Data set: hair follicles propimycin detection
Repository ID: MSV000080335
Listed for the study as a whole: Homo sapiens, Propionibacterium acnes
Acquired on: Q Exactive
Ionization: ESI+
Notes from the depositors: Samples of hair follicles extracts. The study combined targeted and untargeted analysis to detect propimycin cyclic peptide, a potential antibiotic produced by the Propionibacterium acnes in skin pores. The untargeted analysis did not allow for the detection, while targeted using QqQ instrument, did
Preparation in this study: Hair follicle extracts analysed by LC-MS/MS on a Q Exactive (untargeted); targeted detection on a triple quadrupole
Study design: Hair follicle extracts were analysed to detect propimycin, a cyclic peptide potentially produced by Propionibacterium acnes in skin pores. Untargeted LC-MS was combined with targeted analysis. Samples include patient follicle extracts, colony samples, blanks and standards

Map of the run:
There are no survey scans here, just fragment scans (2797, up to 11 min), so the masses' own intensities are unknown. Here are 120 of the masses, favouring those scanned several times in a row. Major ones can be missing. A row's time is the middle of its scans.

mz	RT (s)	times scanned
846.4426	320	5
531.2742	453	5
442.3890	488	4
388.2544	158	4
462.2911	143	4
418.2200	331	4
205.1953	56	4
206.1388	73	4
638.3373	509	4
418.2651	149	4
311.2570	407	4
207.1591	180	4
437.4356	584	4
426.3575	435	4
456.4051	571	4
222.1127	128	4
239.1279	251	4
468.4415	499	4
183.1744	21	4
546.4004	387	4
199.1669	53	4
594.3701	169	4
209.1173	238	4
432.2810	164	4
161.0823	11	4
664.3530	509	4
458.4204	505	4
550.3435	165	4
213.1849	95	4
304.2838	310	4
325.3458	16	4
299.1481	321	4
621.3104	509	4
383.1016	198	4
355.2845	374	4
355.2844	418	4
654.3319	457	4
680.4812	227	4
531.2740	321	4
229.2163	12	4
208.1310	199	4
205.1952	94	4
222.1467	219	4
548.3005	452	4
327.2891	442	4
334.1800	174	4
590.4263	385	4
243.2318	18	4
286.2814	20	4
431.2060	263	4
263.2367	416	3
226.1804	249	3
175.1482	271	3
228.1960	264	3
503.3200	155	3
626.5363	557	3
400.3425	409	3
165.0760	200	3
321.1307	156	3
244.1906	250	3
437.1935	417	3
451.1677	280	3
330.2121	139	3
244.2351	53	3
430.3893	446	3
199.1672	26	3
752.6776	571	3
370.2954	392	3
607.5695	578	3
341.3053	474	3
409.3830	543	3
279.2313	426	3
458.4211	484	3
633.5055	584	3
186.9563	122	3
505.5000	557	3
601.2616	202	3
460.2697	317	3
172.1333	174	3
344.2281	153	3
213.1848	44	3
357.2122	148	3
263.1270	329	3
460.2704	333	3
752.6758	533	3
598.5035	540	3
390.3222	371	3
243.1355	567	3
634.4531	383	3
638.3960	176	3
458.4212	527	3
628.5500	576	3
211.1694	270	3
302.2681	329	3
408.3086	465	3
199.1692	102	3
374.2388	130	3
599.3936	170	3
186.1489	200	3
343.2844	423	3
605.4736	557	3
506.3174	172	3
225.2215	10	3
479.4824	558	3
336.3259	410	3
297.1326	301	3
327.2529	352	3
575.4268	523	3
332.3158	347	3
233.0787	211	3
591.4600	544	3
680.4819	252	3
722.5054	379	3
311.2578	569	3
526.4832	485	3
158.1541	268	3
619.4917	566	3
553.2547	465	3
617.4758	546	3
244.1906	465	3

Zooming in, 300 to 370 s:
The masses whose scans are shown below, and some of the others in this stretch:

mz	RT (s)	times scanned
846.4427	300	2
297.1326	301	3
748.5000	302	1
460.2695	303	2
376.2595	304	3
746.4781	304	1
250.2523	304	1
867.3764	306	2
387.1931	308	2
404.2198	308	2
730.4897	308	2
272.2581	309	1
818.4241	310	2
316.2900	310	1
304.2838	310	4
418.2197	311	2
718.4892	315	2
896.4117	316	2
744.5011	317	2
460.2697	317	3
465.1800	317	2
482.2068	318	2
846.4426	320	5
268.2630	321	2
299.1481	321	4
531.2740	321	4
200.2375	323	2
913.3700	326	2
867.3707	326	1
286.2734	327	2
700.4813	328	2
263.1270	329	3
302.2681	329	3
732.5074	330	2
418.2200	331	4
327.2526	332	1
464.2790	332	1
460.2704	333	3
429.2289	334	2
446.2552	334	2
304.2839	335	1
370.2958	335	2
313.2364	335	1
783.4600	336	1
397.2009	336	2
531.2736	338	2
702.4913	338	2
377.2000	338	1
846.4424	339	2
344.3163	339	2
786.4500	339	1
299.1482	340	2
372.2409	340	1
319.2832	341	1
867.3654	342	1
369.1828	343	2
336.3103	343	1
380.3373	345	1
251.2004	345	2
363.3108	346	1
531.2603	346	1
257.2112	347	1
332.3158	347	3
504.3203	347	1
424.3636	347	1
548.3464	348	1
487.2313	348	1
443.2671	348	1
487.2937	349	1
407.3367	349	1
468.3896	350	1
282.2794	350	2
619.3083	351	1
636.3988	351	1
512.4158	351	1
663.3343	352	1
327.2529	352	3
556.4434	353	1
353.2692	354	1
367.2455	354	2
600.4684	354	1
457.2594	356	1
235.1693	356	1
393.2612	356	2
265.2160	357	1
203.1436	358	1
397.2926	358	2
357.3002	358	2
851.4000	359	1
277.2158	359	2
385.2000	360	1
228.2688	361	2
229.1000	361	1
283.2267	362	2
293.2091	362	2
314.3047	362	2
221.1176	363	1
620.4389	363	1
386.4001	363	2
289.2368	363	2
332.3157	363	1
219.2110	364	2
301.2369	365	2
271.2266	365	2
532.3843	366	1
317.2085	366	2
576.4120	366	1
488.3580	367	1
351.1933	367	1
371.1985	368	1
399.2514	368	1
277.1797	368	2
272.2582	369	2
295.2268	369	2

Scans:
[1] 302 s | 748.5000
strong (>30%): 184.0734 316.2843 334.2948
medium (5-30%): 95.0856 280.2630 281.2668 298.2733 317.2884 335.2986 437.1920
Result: Fragments with one fitting formula: 95.0856 C7H11+.

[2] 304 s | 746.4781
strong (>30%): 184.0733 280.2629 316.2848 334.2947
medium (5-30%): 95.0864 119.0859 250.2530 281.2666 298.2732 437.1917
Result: Level 3: PC 34:8 | C42H68NO8P | [M+H]+.
Peak assignments: 95.0864 = C7H11+; 119.0859 = C9H11+; 184.0733 = C5H15NO4P+; 250.2530 = C17H32N+; 280.2629 = C18H34NO+; 298.2732 = C18H36NO2+; 316.2848 = C18H38NO3+; 334.2947 = C18H40NO4+

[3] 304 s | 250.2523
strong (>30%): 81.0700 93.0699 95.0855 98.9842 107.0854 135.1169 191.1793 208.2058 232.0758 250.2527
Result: Best ion formula, uncertain: C17H32N+.
Peak assignments: 81.0700 = C6H9+ (loss of C11H23N); 93.0699 = C7H9+ (loss of C10H23N); 95.0855 = C7H11+ (loss of C10H21N); 107.0854 = C8H11+ (loss of C9H21N); 191.1793 = C14H23+ (loss of C3H9N); 208.2058 = C14H26N+ (loss of C3H6); 250.2527 = C17H32N+ (precursor)

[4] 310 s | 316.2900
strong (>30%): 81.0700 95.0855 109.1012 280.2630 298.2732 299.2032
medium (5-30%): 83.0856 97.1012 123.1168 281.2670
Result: Fragments with one fitting formula: 109.1012 C8H13+, 97.1012 C7H13+, 95.0855 C7H11+, 83.0856 C6H11+, 81.0700 C6H9+.

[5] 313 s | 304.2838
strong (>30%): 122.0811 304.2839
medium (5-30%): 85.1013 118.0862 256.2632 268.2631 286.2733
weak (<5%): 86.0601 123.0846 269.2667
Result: Composition C17H38NO3+; not identified further.
Peak assignments: 85.1013 = C6H13+; 86.0601 = C4H8NO+; 118.0862 = C5H12NO2+ (loss of C12H26O); 122.0811 = C4H12NO3+ (loss of C13H26); 256.2632 = C16H34NO+ (loss of CH4O2); 268.2631 = C17H34NO+ (loss of 2 H2O); 286.2733 = C17H36NO2+ (loss of H2O); 304.2839 = C17H38NO3+ (precursor)

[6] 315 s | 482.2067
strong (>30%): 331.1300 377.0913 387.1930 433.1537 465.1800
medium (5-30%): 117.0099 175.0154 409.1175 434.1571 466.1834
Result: Best ion formula, uncertain: C20H38NO8P2+.

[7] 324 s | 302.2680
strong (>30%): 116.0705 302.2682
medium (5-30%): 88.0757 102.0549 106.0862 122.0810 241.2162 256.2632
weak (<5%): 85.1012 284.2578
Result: Tentatively CCCCCCCCCCCCCNC(C(=O)O)C(C)O or a related isomer (C17H35NO3, [M+H]+).
Peak assignments: 85.1012 = C6H13+; 88.0757 = C4H10NO+; 102.0549 = C4H8NO2+; 106.0862 = C4H12NO2+ (loss of C13H24O); 116.0705 = C5H10NO2+ (loss of C12H26O); 122.0810 = C4H12NO3+ (loss of C13H24); 241.2162 = C15H29O2+ (loss of C2H7NO); 256.2632 = C16H34NO+ (loss of CH2O2); 284.2578 = C17H34NO2+ (loss of H2O); 302.2682 = C17H36NO3+ (precursor)

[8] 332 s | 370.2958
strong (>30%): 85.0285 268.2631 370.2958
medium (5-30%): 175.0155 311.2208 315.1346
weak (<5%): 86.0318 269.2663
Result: acylcarnitine; CAR 14:1; C21H39NO4; [M+H]+.
Peak assignments: 85.0285 = C4H5O2+; 268.2631 = C17H34NO+ (loss of C4H6O3); 311.2208 = C18H31O4+ (loss of C3H9N); 370.2958 = C21H40NO4+ (precursor)

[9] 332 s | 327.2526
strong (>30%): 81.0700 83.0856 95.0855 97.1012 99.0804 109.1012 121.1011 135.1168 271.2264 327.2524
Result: Composition C19H35O4+; not identified further.
Peak assignments: 81.0700 = C6H9+; 83.0856 = C6H11+; 95.0855 = C7H11+; 97.1012 = C7H13+; 99.0804 = C6H11O+; 109.1012 = C8H13+; 271.2264 = C16H31O3+ (loss of C3H4O); 327.2524 = C19H35O4+ (precursor)

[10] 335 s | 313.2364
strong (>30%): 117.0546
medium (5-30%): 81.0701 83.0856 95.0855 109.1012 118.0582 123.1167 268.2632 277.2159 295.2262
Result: Composition C18H33O4+; not identified further.
Peak assignments: 81.0701 = C6H9+; 83.0856 = C6H11+; 95.0855 = C7H11+; 109.1012 = C8H13+; 117.0546 = C5H9O3+ (loss of C13H24O); 277.2159 = C18H29O2+ (loss of 2 H2O); 295.2262 = C18H31O3+ (loss of H2O)

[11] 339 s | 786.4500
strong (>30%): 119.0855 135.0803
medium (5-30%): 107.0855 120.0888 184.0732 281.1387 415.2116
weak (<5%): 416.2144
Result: Fragments with one fitting formula: 119.0855 C9H11+, 107.0855 C8H11+.

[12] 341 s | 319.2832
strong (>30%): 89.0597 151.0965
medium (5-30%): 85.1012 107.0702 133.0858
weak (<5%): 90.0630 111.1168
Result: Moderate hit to Triethylene Glycol Monododecyl Ether, CCCCCCCCCCCCOCCOCCOCCO; C18H38O4 as [M+H]+. The formula is firmer than the structure. The spectrum does not place double bonds or branches.
Peak assignments: 85.1012 = C6H13+; 107.0702 = C4H11O3+; 111.1168 = C8H15+; 151.0965 = C6H15O4+ (loss of C12H24)

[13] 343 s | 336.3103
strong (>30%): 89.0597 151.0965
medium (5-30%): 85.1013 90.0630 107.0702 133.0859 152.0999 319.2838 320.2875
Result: Elutes with scan 12, and the two masses fit one molecule, C18H38O4, as [M+H]+ there and [M+NH4]+ here. Triethylene Glycol Monododecyl Ether, CCCCCCCCCCCCOCCOCCOCCO or a close isomer (C18H38O4, [M+NH4]+). Class: Organooxygen compounds.
Peak assignments: 85.1013 = C6H13+; 107.0702 = C4H11O3+; 151.0965 = C6H15O4+ (loss of C12H27N); 319.2838 = C18H39O4+ (loss of NH3)
Possible structures for C18H38O4 [M+NH4]+ (probability): Triethylene Glycol Monododecyl Ether, CCCCCCCCCCCCOCCOCCOCCO: 0.36; 2-[2-[2-(10-methylundecoxy)ethoxy]ethoxy]ethanol, CC(C)CCCCCCCCCOCCOCCOCCO: 0.06; 2-[2-[2-(3-methylundecoxy)ethoxy]ethoxy]ethanol, CCCCCCCCC(C)CCOCCOCCOCCO: 0.05; 2-[2-[2-(9-methylundecoxy)ethoxy]ethoxy]ethanol, CCC(C)CCCCCCCCOCCOCCOCCO: 0.04; 2-[2-[2-(5-methylundecoxy)ethoxy]ethoxy]ethanol, CCCCCCC(C)CCCCOCCOCCOCCO: 0.03; other: 0.46

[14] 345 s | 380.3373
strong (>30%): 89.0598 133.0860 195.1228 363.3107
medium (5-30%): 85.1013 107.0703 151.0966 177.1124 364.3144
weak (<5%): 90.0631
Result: 3,6,9,12-Tetraoxatetracosan-1-ol, CCCCCCCCCCCCOCCOCCOCCOCCO or a close isomer (C20H42O5, [M+NH4]+). Class: Organooxygen compounds.
Peak assignments: 85.1013 = C6H13+; 107.0703 = C4H11O3+; 151.0966 = C6H15O4+; 195.1228 = C8H19O5+ (loss of C12H27N); 363.3107 = C20H43O5+ (loss of NH3)
Possible structures for C20H42O5 [M+NH4]+ (probability): 3,6,9,12-Tetraoxatetracosan-1-ol, CCCCCCCCCCCCOCCOCCOCCOCCO: 0.41; 2-[2-[2-[2-(3-methylundecoxy)ethoxy]ethoxy]ethoxy]ethanol, CCCCCCCCC(C)CCOCCOCCOCCOCCO: 0.06; other: 0.53

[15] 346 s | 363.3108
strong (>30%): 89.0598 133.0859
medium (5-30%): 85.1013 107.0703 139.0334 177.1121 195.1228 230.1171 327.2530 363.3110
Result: Appears at about the same time as scan 14, and the two masses fit one molecule, C20H42O5, as [M+NH4]+ there and [M+H]+ here. Tentatively 3,6,9,12-Tetraoxatetracosan-1-ol, CCCCCCCCCCCCOCCOCCOCCOCCO or a related isomer (C20H42O5, [M+H]+). Class: Organooxygen compounds.
Peak assignments: 85.1013 = C6H13+; 107.0703 = C4H11O3+; 195.1228 = C8H19O5+ (loss of C12H24); 363.3110 = C20H43O5+ (precursor)
Possible structures for C20H42O5 [M+H]+ (probability): 3,6,9,12-Tetraoxatetracosan-1-ol, CCCCCCCCCCCCOCCOCCOCCOCCO: 0.23; 2-[2-[2-[2-(3-methylundecoxy)ethoxy]ethoxy]ethoxy]ethanol, CCCCCCCCC(C)CCOCCOCCOCCOCCO: 0.03; other: 0.74

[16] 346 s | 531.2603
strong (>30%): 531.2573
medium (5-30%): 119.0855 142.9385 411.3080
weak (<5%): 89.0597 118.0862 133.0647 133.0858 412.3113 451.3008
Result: Fragments with one fitting formula: 119.0855 C9H11+, 118.0862 C5H12NO2+, 89.0597 C4H9O2+.

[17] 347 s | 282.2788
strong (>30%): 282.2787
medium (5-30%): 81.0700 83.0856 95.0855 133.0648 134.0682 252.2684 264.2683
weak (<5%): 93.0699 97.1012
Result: Best ion formula, uncertain: C18H36NO+.
Peak assignments: 81.0700 = C6H9+; 83.0856 = C6H11+ (loss of C12H25NO); 93.0699 = C7H9+; 95.0855 = C7H11+ (loss of C11H25NO); 97.1012 = C7H13+ (loss of C11H23NO); 252.2684 = C17H34N+ (loss of CH2O); 264.2683 = C18H34N+ (loss of H2O); 282.2787 = C18H36NO+ (precursor)

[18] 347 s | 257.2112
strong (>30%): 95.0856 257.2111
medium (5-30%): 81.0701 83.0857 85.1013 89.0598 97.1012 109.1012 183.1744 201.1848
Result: Composition C15H29O3+; not identified further.
Peak assignments: 81.0701 = C6H9+ (loss of C9H20O3); 83.0857 = C6H11+ (loss of C9H18O3); 85.1013 = C6H13+ (loss of C9H16O3); 95.0856 = C7H11+ (loss of C8H18O3); 97.1012 = C7H13+ (loss of C8H16O3); 109.1012 = C8H13+ (loss of C7H16O3); 183.1744 = C12H23O+ (loss of C3H6O2); 201.1848 = C12H25O2+ (loss of C3H4O); 257.2111 = C15H29O3+ (precursor)

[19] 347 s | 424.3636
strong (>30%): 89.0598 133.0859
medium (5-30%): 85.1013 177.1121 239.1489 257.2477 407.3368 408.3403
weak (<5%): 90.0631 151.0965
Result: Laureth-5, CCCCCCCCCCCCOCCOCCOCCOCCOCCO or a close isomer (C22H46O6, [M+NH4]+). Class: Organooxygen compounds.
Peak assignments: 85.1013 = C6H13+; 151.0965 = C6H15O4+; 239.1489 = C10H23O6+ (loss of C12H27N); 407.3368 = C22H47O6+ (loss of NH3)
Possible structures for C22H46O6 [M+NH4]+ (probability): Laureth-5, CCCCCCCCCCCCOCCOCCOCCOCCOCCO: 0.41; other: 0.59

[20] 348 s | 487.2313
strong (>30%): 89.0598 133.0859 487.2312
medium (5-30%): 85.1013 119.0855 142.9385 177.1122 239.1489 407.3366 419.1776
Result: Fragments with one fitting formula: 119.0855 C9H11+, 89.0598 C4H9O2+, 85.1013 C6H13+.

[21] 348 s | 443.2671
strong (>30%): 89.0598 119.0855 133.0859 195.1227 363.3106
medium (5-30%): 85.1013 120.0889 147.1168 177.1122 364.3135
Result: [M+H]+ of C20H42O8S; probably CCCCCCCCCCCCOCCOCCOCCOCCOS(=O)(=O)O or a near isomer. Class: Organic sulfuric acids and derivatives.
Peak assignments: 85.1013 = C6H13+; 89.0598 = C4H9O2+; 119.0855 = C9H11+; 133.0859 = C6H13O3+; 147.1168 = C11H15+; 177.1122 = C8H17O4+; 195.1227 = C8H19O5+; 363.3106 = C20H43O5+ (loss of SO3)

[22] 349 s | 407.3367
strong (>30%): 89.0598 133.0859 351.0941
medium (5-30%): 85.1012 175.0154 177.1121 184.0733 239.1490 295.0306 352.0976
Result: Appears at about the same time as scan 19, and the two masses fit one molecule, C22H46O6, as [M+NH4]+ there and [M+H]+ here. [M+H]+ of C22H46O6; probably Laureth-5, CCCCCCCCCCCCOCCOCCOCCOCCOCCO or a near isomer. Class: Organooxygen compounds.
Peak assignments: 85.1012 = C6H13+; 239.1490 = C10H23O6+ (loss of C12H24)

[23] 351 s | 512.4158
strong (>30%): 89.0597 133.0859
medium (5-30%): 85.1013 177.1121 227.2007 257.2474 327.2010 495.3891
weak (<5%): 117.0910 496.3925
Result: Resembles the [M+NH4]+ spectrum of Polidocanol (CCCCCCCCCCCCOCCOCCOCCOCCOCCOCCOCCOCCOCCO, m/z 600.4681); the precursor differs by -C4H8O2. Ion C26H58NO8+, neutral C26H54O8. The scaffold is a hypothesis.
Peak assignments: 85.1013 = C6H13+; 89.0597 = C4H9O2+; 117.0910 = C6H13O2+; 133.0859 = C6H13O3+; 177.1121 = C8H17O4+; 257.2474 = C16H33O2+; 327.2010 = C14H31O8+ (loss of C12H27N); 495.3891 = C26H55O8+ (loss of NH3)

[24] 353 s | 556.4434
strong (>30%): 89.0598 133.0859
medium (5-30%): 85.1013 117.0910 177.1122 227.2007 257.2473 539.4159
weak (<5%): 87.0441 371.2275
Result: Composition C28H62NO9+; not identified further. Class: Organooxygen compounds.
Peak assignments: 85.1013 = C6H13+; 87.0441 = C4H7O2+; 89.0598 = C4H9O2+; 117.0910 = C6H13O2+; 133.0859 = C6H13O3+; 177.1122 = C8H17O4+; 227.2007 = C14H27O2+; 257.2473 = C16H33O2+; 371.2275 = C16H35O9+ (loss of C12H27N); 539.4159 = C28H59O9+ (loss of NH3)

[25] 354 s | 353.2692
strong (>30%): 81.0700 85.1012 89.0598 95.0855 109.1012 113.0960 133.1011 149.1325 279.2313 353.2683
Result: C21H37O4+; most likely C21H36O4 as [M+H]+. No structure assigned.
Peak assignments: 81.0700 = C6H9+; 85.1012 = C6H13+; 95.0855 = C7H11+; 109.1012 = C8H13+; 113.0960 = C7H13O+; 133.1011 = C10H13+; 149.1325 = C11H17+; 279.2313 = C18H31O2+ (loss of C3H6O2); 353.2683 = C21H37O4+ (precursor)

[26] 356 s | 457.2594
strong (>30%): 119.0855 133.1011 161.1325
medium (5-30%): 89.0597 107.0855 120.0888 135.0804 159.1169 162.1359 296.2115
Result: The ion is best explained as C27H37O6+.
Peak assignments: 107.0855 = C8H11+; 119.0855 = C9H11+; 133.1011 = C10H13+; 135.0804 = C9H11O+; 159.1169 = C12H15+; 161.1325 = C12H17+

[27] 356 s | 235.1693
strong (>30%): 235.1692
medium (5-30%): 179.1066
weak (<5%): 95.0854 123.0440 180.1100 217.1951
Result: 3,5-Ditert-butyl-4-hydroxybenzaldehyde, CC(C)(C)c1cc(C=O)cc(C(C)(C)C)c1O; C15H22O2, [M+H]+. No standard was run.
Peak assignments: 95.0854 = C7H11+ (loss of C8H12O2); 123.0440 = C7H7O2+ (loss of C8H16); 179.1066 = C11H15O2+ from *c1cc(C=O)cc(C(C)(C)C)c1O; 235.1692 = C15H23O2+ (precursor)
Possible structures for C15H22O2 [M+H]+ (probability): 3,5-Ditert-butyl-4-hydroxybenzaldehyde, CC(C)(C)c1cc(C=O)cc(C(C)(C)C)c1O: 0.90; 3,5-Di-tert-butylsalicylaldehyde, CC(C)(C)c1cc(C=O)c(O)c(C(C)(C)C)c1: 0.05; other: 0.05

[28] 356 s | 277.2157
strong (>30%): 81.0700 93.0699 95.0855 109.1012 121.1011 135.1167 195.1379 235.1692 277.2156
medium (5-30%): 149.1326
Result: Composition C18H29O2+; not identified further.
Peak assignments: 81.0700 = C6H9+ (loss of C12H20O2); 93.0699 = C7H9+ (loss of C11H20O2); 95.0855 = C7H11+ (loss of C11H18O2); 109.1012 = C8H13+ (loss of C10H16O2); 149.1326 = C11H17+ (loss of C7H12O2); 195.1379 = C12H19O2+ (loss of C6H10); 235.1692 = C15H23O2+ (loss of C3H6); 277.2156 = C18H29O2+ (precursor)

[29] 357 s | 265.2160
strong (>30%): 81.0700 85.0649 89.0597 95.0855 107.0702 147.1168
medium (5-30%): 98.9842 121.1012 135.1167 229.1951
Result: Composition C17H29O2+; not identified further.
Peak assignments: 81.0700 = C6H9+ (loss of C11H20O2); 85.0649 = C5H9O+ (loss of C12H20O); 95.0855 = C7H11+ (loss of C10H18O2); 147.1168 = C11H15+ (loss of C6H14O2); 229.1951 = C17H25+ (loss of 2 H2O)

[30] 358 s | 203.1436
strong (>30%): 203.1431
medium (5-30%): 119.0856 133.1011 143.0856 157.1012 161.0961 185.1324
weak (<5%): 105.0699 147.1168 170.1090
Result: Composition C14H19O+; not identified further.
Peak assignments: 105.0699 = C8H9+ (loss of C6H10O); 119.0856 = C9H11+ (loss of C5H8O); 133.1011 = C10H13+ (loss of C4H6O); 143.0856 = C11H11+ (loss of C3H8O); 147.1168 = C11H15+ (loss of C3H4O); 157.1012 = C12H13+ (loss of C2H6O); 161.0961 = C11H13O+ (loss of C3H6); 170.1090 = C13H14+•; 185.1324 = C14H17+ (loss of H2O); 203.1431 = C14H19O+ (precursor)

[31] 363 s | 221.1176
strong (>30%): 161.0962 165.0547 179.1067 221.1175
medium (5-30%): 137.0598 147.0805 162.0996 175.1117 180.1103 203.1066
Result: Composition C13H17O3+; not identified further.
Peak assignments: 137.0598 = C8H9O2+ (loss of C5H8O); 147.0805 = C10H11O+ (loss of C3H6O2); 161.0962 = C11H13O+ (loss of C2H4O2); 165.0547 = C9H9O3+ (loss of C4H8); 175.1117 = C12H15O+ (loss of CH2O2); 179.1067 = C11H15O2+ (loss of C2H2O); 203.1066 = C13H15O2+ (loss of H2O); 221.1175 = C13H17O3+ (precursor)

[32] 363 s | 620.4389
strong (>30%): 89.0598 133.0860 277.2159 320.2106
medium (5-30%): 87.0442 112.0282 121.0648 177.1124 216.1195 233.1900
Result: C32H62NO10+; most likely C32H58O10 as [M+NH4]+. No structure assigned.
Peak assignments: 87.0442 = C4H7O2+; 89.0598 = C4H9O2+; 121.0648 = C8H9O+; 133.0860 = C6H13O3+; 177.1124 = C8H17O4+; 233.1900 = C16H25O+; 277.2159 = C18H29O2+
Possible structures for C32H58O10 [M+NH4]+ (probability): Igepal CA, CC(C)(C)CC(C)(C)c1ccc(OCCOCCOCCOCCOCCOCCOCCOCCOCCO)cc1: 0.48; CCCCCCCCc1ccc(OCCOCCOCCOCCOCCOCCOCCOCCOCCO)cc1: 0.10; other: 0.42

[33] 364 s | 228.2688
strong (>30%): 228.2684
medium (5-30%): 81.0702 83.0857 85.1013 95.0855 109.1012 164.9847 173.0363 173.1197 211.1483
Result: Composition C15H34N+; not identified further.

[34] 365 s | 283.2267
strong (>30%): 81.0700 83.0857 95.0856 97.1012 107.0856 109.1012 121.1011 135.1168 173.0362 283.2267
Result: Composition C17H31O3+; not identified further.
Peak assignments: 81.0700 = C6H9+; 83.0857 = C6H11+; 95.0856 = C7H11+ (loss of C10H20O3); 97.1012 = C7H13+ (loss of C10H18O3); 107.0856 = C8H11+ (loss of C9H20O3); 109.1012 = C8H13+ (loss of C9H18O3); 283.2267 = C17H31O3+ (precursor)

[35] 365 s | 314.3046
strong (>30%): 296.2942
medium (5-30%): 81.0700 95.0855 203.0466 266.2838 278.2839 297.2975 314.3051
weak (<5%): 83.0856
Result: C19H40NO2+; most likely C19H39NO2 as [M+H]+. No structure assigned.
Peak assignments: 81.0700 = C6H9+; 83.0856 = C6H11+; 95.0855 = C7H11+; 266.2838 = C18H36N+ (loss of CH4O2); 278.2839 = C19H36N+ (loss of 2 H2O); 296.2942 = C19H38NO+ (loss of H2O); 314.3051 = C19H40NO2+ (precursor)

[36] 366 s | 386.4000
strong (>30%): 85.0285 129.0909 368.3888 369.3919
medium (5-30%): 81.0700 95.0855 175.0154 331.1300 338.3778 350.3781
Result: C24H52NO2+; most likely C24H51NO2 as [M+H]+. No structure assigned.
Peak assignments: 81.0700 = C6H9+; 95.0855 = C7H11+; 129.0909 = C7H13O2+; 338.3778 = C23H48N+ (loss of CH4O2); 350.3781 = C24H48N+ (loss of 2 H2O); 368.3888 = C24H50NO+ (loss of H2O)

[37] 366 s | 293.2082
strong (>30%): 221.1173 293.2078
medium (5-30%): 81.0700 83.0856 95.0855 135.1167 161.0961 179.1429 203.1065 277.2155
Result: Composition C16H30NaO3+; not identified further. Another ion of the same compound would help confirm this.
Peak assignments: 81.0700 = C6H9+; 83.0856 = C6H11+; 95.0855 = C7H11+ (loss of C9H19NaO3); 179.1429 = C12H19O+; 293.2078 = C16H30NaO3+ (precursor)

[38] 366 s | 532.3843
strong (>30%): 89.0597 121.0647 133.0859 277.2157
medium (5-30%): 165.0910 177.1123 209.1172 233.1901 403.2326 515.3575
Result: [M+NH4]+ of C28H50O8, probably CC(C)(C)CC(C)(C)c1ccc(OCCOCCOCCOCCOCCOCCOCCO)cc1. Class: Benzene and substituted derivatives.
Peak assignments: 121.0647 = C8H9O+; 165.0910 = C10H13O2+; 209.1172 = C12H17O3+; 233.1901 = C16H25O+ from *CCOc1ccc(C(C)(C)CC(C)(C)C)cc1; 277.2157 = C18H29O2+ from *CCOCCOc1ccc(C(C)(C)CC(C)(C)C)cc1; 403.2326 = C20H35O8+ from *c1ccc(OCCOCCOCCOCCOCCOCCOCCO)cc1; 515.3575 = C28H51O8+ (loss of NH3)
Possible structures for C28H50O8 [M+NH4]+ (probability): CC(C)(C)CC(C)(C)c1ccc(OCCOCCOCCOCCOCCOCCOCCO)cc1: 0.75; other: 0.25

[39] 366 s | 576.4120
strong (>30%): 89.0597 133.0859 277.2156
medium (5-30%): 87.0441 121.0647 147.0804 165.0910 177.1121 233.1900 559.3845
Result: Composition C30H58NO9+; not identified further.
Peak assignments: 87.0441 = C4H7O2+; 89.0597 = C4H9O2+; 121.0647 = C8H9O+; 133.0859 = C6H13O3+; 147.0804 = C10H11O+; 165.0910 = C10H13O2+; 177.1121 = C8H17O4+; 233.1900 = C16H25O+; 277.2156 = C18H29O2+; 559.3845 = C30H55O9+ (loss of NH3)

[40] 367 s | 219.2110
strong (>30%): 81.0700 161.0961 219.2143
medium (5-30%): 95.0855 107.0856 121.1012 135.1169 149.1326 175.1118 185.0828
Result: Best ion formula, uncertain: C16H27+.

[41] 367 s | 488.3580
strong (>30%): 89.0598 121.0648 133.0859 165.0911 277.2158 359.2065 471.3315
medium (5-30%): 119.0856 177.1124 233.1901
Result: [M+NH4]+ of C26H46O7, probably CC(C)(C)CC(C)(C)c1ccc(OCCOCCOCCOCCOCCOCCO)cc1. Class: Benzene and substituted derivatives.
Peak assignments: 119.0856 = C9H11+; 121.0648 = C8H9O+; 165.0911 = C10H13O2+; 233.1901 = C16H25O+ from *CCOc1ccc(C(C)(C)CC(C)(C)C)cc1; 359.2065 = C18H31O7+ from *c1ccc(OCCOCCOCCOCCOCCOCCO)cc1; 471.3315 = C26H47O7+ (loss of NH3)
Possible structures for C26H46O7 [M+NH4]+ (probability): CC(C)(C)CC(C)(C)c1ccc(OCCOCCOCCOCCOCCOCCO)cc1: 0.76; other: 0.24

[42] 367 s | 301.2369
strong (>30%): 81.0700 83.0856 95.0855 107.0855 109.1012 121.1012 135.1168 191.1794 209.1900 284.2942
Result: Tentatively the lipid MG 14:1 (C17H32O4, [M+H]+).
Peak assignments: 81.0700 = C6H9+; 83.0856 = C6H11+; 95.0855 = C7H11+; 107.0855 = C8H11+; 109.1012 = C8H13+ (loss of C9H20O4); 191.1794 = C14H23+; 209.1900 = C14H25O+ (loss of C3H8O3)

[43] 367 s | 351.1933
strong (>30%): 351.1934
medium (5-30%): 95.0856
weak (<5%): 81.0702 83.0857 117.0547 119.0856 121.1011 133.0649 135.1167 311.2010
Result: C21H28NaO3+; most likely C21H28O3 as [M+Na]+. No structure assigned.
Peak assignments: 81.0702 = C6H9+; 83.0857 = C6H11+; 95.0856 = C7H11+; 117.0547 = C5H9O3+; 119.0856 = C9H11+; 133.0649 = C9H9O+; 311.2010 = C21H27O2+ (loss of HNaO); 351.1934 = C21H28NaO3+ (precursor)

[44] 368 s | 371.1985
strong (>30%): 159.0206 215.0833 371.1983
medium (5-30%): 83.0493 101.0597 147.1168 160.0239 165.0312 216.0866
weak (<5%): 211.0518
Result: C19H32O5P+; most likely C19H31O5P as [M+H]+. No structure assigned.
Peak assignments: 83.0493 = C5H7O+; 101.0597 = C5H9O2+; 147.1168 = C11H15+; 159.0206 = C6H8O3P+; 165.0312 = C5H10O4P+; 211.0518 = C10H12O3P+ (loss of C9H20O2); 215.0833 = C10H16O3P+ (loss of C9H16O2); 371.1983 = C19H32O5P+ (precursor)
Possible structures for C19H31O5P [M+H]+ (probability): CC(C)(C)c1ccc(OP2OCC(CO)(CO)CO2)c(C(C)(C)C)c1 (in silico): 0.20; other: 0.80

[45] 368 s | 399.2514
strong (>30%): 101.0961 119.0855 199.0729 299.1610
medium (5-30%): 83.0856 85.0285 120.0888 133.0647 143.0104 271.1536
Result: [M+H]+ of C18H39O7P, probably Tri(butoxyethyl)phosphate, CCCCOCCOP(=O)(OCCOCCCC)OCCOCCCC.
Peak assignments: 83.0856 = C6H11+; 85.0285 = C4H5O2+; 101.0961 = C6H13O+ from *CCOCCCC; 119.0855 = C9H11+; 133.0647 = C9H9O+; 143.0104 = C2H8O5P+; 199.0729 = C6H16O5P+; 299.1610 = C12H28O6P+ from *OP(=O)(OCCOCCCC)OCCOCCCC
Possible structures for C18H39O7P [M+H]+ (probability): Tri(butoxyethyl)phosphate, CCCCOCCOP(=O)(OCCOCCCC)OCCOCCCC: 0.87; other: 0.13

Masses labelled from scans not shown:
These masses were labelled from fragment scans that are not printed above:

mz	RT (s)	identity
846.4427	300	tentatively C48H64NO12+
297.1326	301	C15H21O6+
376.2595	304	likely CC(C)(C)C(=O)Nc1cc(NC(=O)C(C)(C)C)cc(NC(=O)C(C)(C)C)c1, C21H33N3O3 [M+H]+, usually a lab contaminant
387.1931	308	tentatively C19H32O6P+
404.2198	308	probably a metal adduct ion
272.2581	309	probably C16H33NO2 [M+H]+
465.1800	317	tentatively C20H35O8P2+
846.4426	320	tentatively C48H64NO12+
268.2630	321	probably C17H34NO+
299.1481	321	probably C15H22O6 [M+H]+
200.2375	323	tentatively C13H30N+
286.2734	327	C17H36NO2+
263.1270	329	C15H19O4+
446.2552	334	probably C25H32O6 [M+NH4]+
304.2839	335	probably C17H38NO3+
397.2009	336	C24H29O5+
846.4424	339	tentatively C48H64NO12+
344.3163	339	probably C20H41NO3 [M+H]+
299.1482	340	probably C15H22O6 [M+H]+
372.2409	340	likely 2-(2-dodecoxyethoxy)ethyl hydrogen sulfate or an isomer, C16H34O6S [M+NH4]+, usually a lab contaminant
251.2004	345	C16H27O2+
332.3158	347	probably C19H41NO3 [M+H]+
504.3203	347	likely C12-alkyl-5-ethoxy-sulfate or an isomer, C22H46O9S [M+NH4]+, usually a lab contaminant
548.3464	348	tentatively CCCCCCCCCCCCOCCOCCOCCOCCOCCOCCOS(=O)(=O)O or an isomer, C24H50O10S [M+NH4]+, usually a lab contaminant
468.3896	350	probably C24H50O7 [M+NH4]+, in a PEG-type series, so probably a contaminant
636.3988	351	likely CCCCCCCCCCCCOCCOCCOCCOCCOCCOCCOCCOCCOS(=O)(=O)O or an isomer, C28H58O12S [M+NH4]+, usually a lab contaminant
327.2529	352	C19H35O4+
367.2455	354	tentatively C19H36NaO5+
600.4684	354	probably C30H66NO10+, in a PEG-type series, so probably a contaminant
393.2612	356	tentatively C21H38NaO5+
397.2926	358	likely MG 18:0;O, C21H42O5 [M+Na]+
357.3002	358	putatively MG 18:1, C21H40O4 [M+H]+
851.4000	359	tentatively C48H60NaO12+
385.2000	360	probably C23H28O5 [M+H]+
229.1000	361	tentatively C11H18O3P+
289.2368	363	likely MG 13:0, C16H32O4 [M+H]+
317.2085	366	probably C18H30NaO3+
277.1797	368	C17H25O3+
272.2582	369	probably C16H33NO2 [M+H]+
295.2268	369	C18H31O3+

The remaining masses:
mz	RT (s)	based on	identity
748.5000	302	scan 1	unknown
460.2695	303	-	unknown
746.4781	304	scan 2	PC 34:8, C42H68NO8P [M+H]+
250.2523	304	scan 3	tentatively C17H32N+
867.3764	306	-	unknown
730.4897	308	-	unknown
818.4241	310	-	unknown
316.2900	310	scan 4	unknown
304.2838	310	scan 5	C17H38NO3+
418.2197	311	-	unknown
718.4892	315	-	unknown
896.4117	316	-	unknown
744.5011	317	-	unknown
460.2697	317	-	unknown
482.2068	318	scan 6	tentatively C20H38NO8P2+
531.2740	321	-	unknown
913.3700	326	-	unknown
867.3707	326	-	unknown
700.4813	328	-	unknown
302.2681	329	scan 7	tentatively CCCCCCCCCCCCCNC(C(=O)O)C(C)O or an isomer, C17H35NO3 [M+H]+
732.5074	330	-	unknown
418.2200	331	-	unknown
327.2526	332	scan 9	C19H35O4+
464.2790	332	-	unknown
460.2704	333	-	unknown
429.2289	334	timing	probably [M+H]+ of the molecule that gives 446.2552 (C25H32O6)
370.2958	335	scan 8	CAR 14:1, C21H39NO4 [M+H]+
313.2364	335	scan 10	C18H33O4+
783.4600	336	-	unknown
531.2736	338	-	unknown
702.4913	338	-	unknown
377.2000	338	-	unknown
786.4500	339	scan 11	unknown
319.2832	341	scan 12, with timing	probably [M+H]+ of the molecule that gives 336.3103 (Triethylene Glycol Monododecyl Ether or an isomer), usually a lab contaminant
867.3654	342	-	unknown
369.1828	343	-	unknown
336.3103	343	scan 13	Triethylene Glycol Monododecyl Ether or an isomer, C18H38O4 [M+NH4]+, usually a lab contaminant
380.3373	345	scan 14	3,6,9,12-Tetraoxatetracosan-1-ol or an isomer, C20H42O5 [M+NH4]+, usually a lab contaminant
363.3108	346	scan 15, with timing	probably [M+H]+ of the molecule that gives 380.3373 (3,6,9,12-Tetraoxatetracosan-1-ol or an isomer), usually a lab contaminant
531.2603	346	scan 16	unknown
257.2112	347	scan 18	C15H29O3+
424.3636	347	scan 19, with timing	probably [M+NH4]+ of the molecule that gives 407.3367 (likely Laureth-5 or an isomer), usually a lab contaminant
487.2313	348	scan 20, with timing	probably [M+2Na-H]+ of the molecule that gives 443.2671 (likely CCCCCCCCCCCCOCCOCCOCCOCCOS(=O)(=O)O or an isomer), usually a lab contaminant
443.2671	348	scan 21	likely CCCCCCCCCCCCOCCOCCOCCOCCOS(=O)(=O)O or an isomer, C20H42O8S [M+H]+, usually a lab contaminant
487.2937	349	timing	probably [M+H]+ of the molecule that gives 504.3203 (likely C12-alkyl-5-ethoxy-sulfate or an isomer), usually a lab contaminant
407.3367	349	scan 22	likely Laureth-5 or an isomer, C22H46O6 [M+H]+, usually a lab contaminant
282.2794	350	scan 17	tentatively C18H36NO+
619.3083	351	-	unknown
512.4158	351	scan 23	probably C26H54O8 [M+NH4]+, in a PEG-type series, so probably a contaminant
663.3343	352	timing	probably [M+2Na-H]+ of the molecule that gives 636.3988 (C28H58O12S), usually a lab contaminant
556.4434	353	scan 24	C28H62NO9+, in a PEG-type series, so probably a contaminant
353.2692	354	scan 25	probably C21H36O4 [M+H]+
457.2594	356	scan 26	C27H37O6+
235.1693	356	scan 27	3,5-Ditert-butyl-4-hydroxybenzaldehyde, C15H22O2 [M+H]+, usually a lab contaminant
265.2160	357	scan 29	C17H29O2+
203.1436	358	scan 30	C14H19O+
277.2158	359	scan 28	C18H29O2+
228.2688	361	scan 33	probably C15H34N+
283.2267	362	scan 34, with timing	probably [M+H-H2O]+ of the molecule that gives 301.2369 (tentatively MG 14:1)
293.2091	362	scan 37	probably C16H30NaO3+
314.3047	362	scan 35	probably C19H39NO2 [M+H]+
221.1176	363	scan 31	C13H17O3+
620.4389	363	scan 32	probably C32H58O10 [M+NH4]+
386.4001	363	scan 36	probably C24H51NO2 [M+H]+
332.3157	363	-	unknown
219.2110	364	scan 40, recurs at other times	tentatively C16H27+ (perhaps background, or a peak's tail)
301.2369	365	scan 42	tentatively MG 14:1, C17H32O4 [M+H]+
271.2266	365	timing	probably [M+H-H2O]+ of the molecule that gives 289.2368 (likely MG 13:0)
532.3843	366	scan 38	likely CC(C)(C)CC(C)(C)c1ccc(OCCOCCOCCOCCOCCOCCOCCO)cc1, C28H50O8 [M+NH4]+, usually a lab contaminant
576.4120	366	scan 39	C30H58NO9+
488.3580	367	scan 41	likely CC(C)(C)CC(C)(C)c1ccc(OCCOCCOCCOCCOCCOCCO)cc1, C26H46O7 [M+NH4]+, usually a lab contaminant
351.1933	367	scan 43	probably C21H28O3 [M+Na]+
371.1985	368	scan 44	probably C19H31O5P [M+H]+
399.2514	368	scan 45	likely Tri(butoxyethyl)phosphate, C18H39O7P [M+H]+, usually a lab contaminant

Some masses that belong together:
- At 334 s, 2 masses probably come from one molecule, C25H32O6: 446.2552 [M+NH4]+ and 429.2289 [M+H]+.
- At 343 s, 2 masses probably come from one molecule, Triethylene Glycol Monododecyl Ether or an isomer (C18H38O4), usually a lab contaminant: 336.3103 [M+NH4]+ and 319.2832 [M+H]+.
- At 345 s, 2 masses probably come from one molecule, 3,6,9,12-Tetraoxatetracosan-1-ol or an isomer (C20H42O5), usually a lab contaminant: 380.3373 [M+NH4]+ and 363.3108 [M+H]+.
- At 347 s, 2 masses probably come from one molecule, likely C12-alkyl-5-ethoxy-sulfate or an isomer (C22H46O9S), usually a lab contaminant: 504.3203 [M+NH4]+ and 487.2937 [M+H]+.
- At 348 s, 2 masses probably come from one molecule, likely CCCCCCCCCCCCOCCOCCOCCOCCOS(=O)(=O)O or an isomer (C20H42O8S), usually a lab contaminant: 443.2671 [M+H]+ and 487.2313 [M+2Na-H]+.
- At 349 s, 2 masses probably come from one molecule, likely Laureth-5 or an isomer (C22H46O6), usually a lab contaminant: 407.3367 [M+H]+ and 424.3636 [M+NH4]+.
- At 351 s, 2 masses probably come from one molecule, likely CCCCCCCCCCCCOCCOCCOCCOCCOCCOCCOCCOCCOS(=O)(=O)O or an isomer (C28H58O12S), usually a lab contaminant: 636.3988 [M+NH4]+ and 663.3343 [M+2Na-H]+.
- At 363 s, 2 masses probably come from one molecule, likely MG 13:0 (C16H32O4): 289.2368 [M+H]+ and 271.2266 [M+H-H2O]+.
- At 365 s, 2 masses probably come from one molecule, tentatively MG 14:1 (C17H32O4): 301.2369 [M+H]+ and 283.2267 [M+H-H2O]+.